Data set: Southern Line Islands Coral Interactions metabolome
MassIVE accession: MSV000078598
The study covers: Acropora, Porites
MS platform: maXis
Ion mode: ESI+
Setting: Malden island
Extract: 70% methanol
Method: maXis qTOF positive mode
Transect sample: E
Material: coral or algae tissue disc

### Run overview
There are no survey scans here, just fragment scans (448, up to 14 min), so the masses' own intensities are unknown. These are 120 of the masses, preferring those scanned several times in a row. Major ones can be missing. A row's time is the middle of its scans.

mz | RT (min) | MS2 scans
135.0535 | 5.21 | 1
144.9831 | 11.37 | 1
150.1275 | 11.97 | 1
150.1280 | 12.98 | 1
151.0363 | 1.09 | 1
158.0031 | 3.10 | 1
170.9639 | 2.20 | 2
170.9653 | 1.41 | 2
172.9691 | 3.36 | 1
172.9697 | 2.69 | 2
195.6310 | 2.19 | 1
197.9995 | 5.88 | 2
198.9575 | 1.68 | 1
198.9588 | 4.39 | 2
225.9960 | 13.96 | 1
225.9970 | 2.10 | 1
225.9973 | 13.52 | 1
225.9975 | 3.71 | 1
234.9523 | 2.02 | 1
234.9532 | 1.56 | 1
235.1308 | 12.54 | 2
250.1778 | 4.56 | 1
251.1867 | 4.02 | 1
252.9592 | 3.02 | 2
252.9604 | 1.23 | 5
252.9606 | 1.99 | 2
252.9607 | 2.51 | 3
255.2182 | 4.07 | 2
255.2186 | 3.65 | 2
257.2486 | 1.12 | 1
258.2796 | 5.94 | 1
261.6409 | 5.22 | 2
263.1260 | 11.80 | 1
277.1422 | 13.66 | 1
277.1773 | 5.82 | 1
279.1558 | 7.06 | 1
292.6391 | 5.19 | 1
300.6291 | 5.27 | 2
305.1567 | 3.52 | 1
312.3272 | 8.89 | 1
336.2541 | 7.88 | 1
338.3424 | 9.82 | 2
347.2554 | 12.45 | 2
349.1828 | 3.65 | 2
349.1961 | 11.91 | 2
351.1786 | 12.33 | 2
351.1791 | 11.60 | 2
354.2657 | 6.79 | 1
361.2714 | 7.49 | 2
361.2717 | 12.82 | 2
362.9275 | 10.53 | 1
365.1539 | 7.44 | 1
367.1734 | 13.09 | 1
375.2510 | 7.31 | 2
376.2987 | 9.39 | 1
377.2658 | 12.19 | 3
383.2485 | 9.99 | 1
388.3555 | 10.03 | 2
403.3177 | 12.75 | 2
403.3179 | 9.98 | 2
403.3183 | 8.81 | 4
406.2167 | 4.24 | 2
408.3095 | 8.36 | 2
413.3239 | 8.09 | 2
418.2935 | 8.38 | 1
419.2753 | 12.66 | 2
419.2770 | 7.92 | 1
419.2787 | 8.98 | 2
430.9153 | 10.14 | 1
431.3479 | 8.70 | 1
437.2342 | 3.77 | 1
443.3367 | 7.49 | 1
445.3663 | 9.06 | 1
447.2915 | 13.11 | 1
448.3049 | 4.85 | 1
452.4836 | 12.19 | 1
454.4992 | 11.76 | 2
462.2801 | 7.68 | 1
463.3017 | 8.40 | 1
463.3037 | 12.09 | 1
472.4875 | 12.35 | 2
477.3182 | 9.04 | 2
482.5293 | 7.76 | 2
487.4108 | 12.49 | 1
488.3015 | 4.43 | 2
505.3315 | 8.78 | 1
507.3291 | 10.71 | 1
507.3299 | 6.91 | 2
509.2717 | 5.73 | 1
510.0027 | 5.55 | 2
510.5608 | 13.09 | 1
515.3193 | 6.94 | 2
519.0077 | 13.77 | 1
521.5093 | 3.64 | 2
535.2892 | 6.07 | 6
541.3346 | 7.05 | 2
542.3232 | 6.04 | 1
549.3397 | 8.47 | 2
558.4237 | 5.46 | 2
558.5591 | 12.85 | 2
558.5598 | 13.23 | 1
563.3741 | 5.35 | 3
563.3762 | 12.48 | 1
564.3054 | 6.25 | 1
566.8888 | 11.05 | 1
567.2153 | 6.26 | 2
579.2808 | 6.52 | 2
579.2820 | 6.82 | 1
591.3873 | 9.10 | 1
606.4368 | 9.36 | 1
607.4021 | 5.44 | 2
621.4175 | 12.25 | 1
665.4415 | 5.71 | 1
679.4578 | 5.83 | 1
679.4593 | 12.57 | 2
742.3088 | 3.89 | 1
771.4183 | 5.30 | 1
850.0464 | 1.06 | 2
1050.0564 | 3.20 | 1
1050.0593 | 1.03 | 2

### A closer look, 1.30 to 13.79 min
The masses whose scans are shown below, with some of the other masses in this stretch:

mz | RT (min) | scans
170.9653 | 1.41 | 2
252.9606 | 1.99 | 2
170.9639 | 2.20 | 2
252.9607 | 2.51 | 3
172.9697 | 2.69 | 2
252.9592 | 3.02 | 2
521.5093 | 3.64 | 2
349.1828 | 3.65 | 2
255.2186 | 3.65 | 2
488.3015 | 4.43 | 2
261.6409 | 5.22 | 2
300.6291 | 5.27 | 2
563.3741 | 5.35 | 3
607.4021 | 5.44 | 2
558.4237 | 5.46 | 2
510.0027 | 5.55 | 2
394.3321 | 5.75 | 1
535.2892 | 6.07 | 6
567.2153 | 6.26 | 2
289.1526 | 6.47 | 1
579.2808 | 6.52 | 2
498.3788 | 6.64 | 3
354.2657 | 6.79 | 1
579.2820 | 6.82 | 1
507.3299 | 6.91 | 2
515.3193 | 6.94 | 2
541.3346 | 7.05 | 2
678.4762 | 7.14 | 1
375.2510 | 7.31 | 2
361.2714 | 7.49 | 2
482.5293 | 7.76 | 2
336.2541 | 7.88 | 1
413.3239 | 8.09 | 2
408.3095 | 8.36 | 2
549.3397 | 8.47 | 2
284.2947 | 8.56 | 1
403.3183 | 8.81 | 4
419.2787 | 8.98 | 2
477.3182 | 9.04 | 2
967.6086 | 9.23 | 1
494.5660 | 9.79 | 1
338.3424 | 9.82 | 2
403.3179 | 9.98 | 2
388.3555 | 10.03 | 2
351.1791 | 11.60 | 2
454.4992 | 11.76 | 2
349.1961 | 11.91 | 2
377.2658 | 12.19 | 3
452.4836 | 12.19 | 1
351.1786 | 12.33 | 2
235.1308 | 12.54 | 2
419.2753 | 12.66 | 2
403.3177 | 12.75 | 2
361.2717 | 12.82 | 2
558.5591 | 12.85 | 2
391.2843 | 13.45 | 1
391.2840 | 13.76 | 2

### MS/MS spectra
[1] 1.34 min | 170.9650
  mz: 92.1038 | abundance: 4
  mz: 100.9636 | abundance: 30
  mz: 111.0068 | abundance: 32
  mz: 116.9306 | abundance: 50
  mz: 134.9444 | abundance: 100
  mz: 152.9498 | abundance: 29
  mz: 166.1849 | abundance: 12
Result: Reads as inorganic or metal-containing ion. This scan alone may not settle the call. Confidence 0.71.

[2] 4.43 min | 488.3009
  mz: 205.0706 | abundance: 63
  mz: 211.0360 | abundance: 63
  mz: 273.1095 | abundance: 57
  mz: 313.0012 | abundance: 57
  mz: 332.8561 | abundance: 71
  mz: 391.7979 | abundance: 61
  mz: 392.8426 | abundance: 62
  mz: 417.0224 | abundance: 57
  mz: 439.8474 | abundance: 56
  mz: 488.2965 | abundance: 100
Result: Tentative composition C26H43NNaO6+. This ion alone may not settle the call. Some main peaks are unassigned, so the spectrum may be mixed.

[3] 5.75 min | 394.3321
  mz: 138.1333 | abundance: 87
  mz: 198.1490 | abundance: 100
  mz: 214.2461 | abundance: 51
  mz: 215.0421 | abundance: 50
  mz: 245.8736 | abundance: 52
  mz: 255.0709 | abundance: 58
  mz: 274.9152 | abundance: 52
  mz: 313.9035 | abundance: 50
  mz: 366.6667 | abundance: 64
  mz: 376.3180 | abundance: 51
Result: Losses from the precursor: H2O to 376.3180. Tentative composition C24H44NO3+. Some main peaks are unassigned, so the spectrum may be mixed.

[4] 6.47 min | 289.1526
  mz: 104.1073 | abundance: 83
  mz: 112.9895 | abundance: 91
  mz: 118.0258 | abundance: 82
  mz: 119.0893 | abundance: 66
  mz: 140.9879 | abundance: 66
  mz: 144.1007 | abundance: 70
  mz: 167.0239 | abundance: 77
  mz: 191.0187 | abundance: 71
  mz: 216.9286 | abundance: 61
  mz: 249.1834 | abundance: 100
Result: Tentative composition C12H27NaO4P+. This ion alone may not settle the call. Some main peaks are unassigned, so the spectrum may be mixed.

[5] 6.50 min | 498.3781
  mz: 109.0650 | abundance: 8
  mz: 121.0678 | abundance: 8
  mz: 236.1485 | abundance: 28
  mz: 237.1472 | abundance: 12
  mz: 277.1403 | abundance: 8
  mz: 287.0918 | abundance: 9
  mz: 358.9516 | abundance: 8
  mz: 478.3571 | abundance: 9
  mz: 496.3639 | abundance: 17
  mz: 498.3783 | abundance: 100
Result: Fragments: 237.1472 C14H21O3+, 236.1485 C10H22NO5+, 109.0650 C7H9O+. Tentative composition C28H52NO6+.

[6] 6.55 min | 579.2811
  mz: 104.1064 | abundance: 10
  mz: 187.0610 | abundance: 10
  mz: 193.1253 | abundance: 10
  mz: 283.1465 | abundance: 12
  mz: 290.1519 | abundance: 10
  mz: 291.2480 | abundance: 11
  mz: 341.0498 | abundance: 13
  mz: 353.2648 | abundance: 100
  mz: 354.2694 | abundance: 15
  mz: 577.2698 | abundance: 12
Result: Fragment formulas: 193.1253 C9H21O2S+, 187.0610 C8H11O5+. Tentatively the lipid SQMG 16:0 (C25H48O11S, [M+Na]+). Confidence 0.63.

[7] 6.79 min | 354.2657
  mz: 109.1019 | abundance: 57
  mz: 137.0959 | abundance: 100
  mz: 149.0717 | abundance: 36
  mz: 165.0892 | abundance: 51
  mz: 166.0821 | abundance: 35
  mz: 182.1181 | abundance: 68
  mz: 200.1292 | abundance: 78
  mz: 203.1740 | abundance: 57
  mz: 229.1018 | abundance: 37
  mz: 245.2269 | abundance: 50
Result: Tentative composition C20H36NO4+. Some main peaks are unassigned, so the spectrum may be mixed.

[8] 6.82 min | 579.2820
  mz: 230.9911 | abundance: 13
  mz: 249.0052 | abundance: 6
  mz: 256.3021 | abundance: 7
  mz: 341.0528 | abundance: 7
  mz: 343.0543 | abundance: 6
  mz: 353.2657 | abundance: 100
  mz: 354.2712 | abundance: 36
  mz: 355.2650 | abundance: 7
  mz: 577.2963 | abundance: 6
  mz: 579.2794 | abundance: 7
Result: Tentatively the lipid SQMG 16:0 (C25H48O11S, [M+Na]+). Confidence 0.68.

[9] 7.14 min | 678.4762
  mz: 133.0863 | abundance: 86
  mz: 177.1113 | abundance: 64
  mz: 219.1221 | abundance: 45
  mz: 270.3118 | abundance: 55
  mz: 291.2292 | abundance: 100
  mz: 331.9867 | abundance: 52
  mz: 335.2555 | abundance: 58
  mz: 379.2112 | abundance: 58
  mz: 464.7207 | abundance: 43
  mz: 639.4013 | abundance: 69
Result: Tentative composition C35H68NO11+. Confidence 0.67.

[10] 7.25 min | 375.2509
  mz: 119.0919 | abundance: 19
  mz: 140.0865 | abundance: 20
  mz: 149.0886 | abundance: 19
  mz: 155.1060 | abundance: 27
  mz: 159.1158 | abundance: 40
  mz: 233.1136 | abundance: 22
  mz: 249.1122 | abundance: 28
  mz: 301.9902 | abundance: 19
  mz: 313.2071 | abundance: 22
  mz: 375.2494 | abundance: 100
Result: Assigned product ions: 249.1122 C14H17O4+, 159.1158 C12H15+, 155.1060 C9H15O2+. Tentative composition C23H35O4+. Some main peaks are unassigned, so the spectrum may be mixed.

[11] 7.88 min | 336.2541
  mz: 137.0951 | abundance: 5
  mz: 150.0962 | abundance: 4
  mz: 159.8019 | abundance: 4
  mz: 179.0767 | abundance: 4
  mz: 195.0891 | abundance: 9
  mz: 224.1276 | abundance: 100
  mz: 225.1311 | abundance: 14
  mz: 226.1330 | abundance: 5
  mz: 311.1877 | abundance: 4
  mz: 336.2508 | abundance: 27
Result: Composition C20H34NO3+; not identified further. Confidence 0.98.

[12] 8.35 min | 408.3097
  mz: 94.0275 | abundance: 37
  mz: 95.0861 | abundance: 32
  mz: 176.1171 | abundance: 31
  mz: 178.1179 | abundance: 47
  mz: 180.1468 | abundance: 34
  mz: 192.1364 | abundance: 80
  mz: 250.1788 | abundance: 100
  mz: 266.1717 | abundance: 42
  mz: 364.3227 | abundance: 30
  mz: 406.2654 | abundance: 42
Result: Peaks explained: 250.1788 C15H24NO2+, 192.1364 C12H18NO+. Tentative composition C24H42NO4+. Some main peaks are unassigned, so the spectrum may be mixed.

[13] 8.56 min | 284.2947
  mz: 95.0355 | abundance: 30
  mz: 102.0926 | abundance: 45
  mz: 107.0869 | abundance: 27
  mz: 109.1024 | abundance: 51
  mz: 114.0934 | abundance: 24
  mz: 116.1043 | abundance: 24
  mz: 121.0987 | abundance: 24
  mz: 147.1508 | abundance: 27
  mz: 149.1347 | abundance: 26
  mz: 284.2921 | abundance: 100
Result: Tentative composition C18H38NO+. Some main peaks are unassigned, so the spectrum may be mixed.

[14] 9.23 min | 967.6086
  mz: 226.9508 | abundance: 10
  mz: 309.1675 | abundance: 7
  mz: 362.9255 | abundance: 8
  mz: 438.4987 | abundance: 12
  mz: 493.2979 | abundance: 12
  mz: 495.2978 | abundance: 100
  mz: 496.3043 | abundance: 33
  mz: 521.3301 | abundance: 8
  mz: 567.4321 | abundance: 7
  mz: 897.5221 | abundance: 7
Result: Tentative composition C58H90NaO6P2+. This ion alone may not settle the call. Confidence 0.71.

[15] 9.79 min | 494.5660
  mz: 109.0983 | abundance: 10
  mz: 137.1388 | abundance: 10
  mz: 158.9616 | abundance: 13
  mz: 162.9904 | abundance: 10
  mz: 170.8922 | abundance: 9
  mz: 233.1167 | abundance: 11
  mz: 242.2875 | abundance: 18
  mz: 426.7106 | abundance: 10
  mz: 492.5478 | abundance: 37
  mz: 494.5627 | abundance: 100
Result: Tentative composition C34H72N+.

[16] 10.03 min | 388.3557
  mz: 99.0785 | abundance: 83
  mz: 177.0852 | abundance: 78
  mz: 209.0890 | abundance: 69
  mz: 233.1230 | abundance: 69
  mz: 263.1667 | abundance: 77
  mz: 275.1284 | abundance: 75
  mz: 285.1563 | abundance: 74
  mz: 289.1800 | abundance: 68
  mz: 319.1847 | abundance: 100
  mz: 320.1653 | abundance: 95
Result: Tentative composition C24H47NNaO+. This ion alone may not settle the call. Some main peaks are unassigned, so the spectrum may be mixed.

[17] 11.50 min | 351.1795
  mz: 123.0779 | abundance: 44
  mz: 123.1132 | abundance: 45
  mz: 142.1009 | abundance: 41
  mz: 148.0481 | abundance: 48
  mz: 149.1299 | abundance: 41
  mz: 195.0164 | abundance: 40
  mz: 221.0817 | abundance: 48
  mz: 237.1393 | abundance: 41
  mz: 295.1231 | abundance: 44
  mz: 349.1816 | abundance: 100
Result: Tentative composition C17H28NaO6+. The call may need more than this one scan.

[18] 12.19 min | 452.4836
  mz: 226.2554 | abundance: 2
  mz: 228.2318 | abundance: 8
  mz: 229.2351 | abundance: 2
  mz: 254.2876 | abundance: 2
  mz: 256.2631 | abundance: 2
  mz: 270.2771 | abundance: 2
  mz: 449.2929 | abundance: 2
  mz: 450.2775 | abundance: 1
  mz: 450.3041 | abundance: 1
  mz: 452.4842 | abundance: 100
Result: Tentative composition C30H62NO+.

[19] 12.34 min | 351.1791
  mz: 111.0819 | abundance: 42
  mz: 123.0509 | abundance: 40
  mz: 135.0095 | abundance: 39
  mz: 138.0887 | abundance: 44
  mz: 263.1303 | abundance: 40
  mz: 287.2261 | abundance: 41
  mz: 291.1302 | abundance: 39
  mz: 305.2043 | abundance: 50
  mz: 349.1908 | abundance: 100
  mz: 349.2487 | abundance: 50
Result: Tentative composition C14H27N2O8+. The call may need more than this one scan.

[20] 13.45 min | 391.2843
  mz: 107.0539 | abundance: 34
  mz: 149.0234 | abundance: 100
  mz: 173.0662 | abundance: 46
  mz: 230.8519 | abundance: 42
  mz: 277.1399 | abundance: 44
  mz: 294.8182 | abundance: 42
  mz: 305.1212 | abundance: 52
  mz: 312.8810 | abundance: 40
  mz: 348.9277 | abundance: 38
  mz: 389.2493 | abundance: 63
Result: Tentative composition C24H39O4+. Some main peaks are unassigned, so the spectrum may be mixed.

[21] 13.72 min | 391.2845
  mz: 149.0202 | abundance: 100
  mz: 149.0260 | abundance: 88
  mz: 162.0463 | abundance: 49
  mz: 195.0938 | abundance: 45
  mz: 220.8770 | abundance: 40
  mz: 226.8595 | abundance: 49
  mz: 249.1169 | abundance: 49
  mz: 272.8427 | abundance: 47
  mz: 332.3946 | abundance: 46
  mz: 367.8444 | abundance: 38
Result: Tentative composition C24H39O4+. This scan alone may not settle the call. Some main peaks are unassigned, so the spectrum may be mixed.

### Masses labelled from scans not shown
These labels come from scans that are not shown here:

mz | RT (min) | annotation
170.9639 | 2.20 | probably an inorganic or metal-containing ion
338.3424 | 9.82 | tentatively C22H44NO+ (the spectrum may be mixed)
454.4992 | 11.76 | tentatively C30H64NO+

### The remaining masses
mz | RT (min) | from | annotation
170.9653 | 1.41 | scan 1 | probably an inorganic or metal-containing ion
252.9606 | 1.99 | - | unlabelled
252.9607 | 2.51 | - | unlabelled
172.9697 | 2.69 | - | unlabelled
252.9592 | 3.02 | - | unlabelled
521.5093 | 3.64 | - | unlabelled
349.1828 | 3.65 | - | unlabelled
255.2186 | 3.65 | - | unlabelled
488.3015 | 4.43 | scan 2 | tentatively C26H43NNaO6+ (the spectrum may be mixed)
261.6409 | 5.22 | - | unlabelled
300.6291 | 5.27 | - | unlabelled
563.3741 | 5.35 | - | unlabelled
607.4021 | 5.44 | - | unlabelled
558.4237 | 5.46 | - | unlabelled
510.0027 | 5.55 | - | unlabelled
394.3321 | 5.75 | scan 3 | tentatively C24H44NO3+ (the spectrum may be mixed)
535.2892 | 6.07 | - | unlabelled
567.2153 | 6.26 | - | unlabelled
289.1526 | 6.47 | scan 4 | tentatively C12H27NaO4P+ (the spectrum may be mixed)
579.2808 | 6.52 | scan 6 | tentatively SQMG 16:0, C25H48O11S [M+Na]+
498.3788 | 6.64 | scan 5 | tentatively C28H52NO6+
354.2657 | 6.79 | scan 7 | tentatively C20H36NO4+ (the spectrum may be mixed)
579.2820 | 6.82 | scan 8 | tentatively SQMG 16:0, C25H48O11S [M+Na]+
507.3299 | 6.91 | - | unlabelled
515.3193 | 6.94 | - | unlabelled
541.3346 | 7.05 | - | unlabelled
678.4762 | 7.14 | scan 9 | tentatively C35H68NO11+
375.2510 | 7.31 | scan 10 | tentatively C23H35O4+ (the spectrum may be mixed)
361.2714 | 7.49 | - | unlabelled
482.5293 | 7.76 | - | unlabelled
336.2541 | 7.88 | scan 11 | C20H34NO3+
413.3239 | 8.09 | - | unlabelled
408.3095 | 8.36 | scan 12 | tentatively C24H42NO4+ (the spectrum may be mixed)
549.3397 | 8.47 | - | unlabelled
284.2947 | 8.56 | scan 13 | tentatively C18H38NO+ (the spectrum may be mixed)
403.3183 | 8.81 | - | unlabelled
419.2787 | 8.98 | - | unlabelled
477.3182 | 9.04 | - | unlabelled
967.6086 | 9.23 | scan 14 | tentatively C58H90NaO6P2+
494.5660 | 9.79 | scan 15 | tentatively C34H72N+
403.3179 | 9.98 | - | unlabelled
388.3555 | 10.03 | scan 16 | tentatively C24H47NNaO+ (the spectrum may be mixed)
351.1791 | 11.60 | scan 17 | tentatively C17H28NaO6+
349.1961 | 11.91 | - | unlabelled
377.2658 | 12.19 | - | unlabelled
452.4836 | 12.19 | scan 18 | tentatively C30H62NO+
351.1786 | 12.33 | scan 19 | tentatively C14H27N2O8+
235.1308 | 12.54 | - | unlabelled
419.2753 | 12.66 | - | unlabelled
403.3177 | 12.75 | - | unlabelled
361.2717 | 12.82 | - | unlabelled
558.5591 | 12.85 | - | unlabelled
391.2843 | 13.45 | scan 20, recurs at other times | tentatively C24H39O4+ (the spectrum may be mixed) (perhaps background, or a peak's tail)
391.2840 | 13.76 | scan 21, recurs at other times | tentatively C24H39O4+ (the spectrum may be mixed) (perhaps background, or a peak's tail)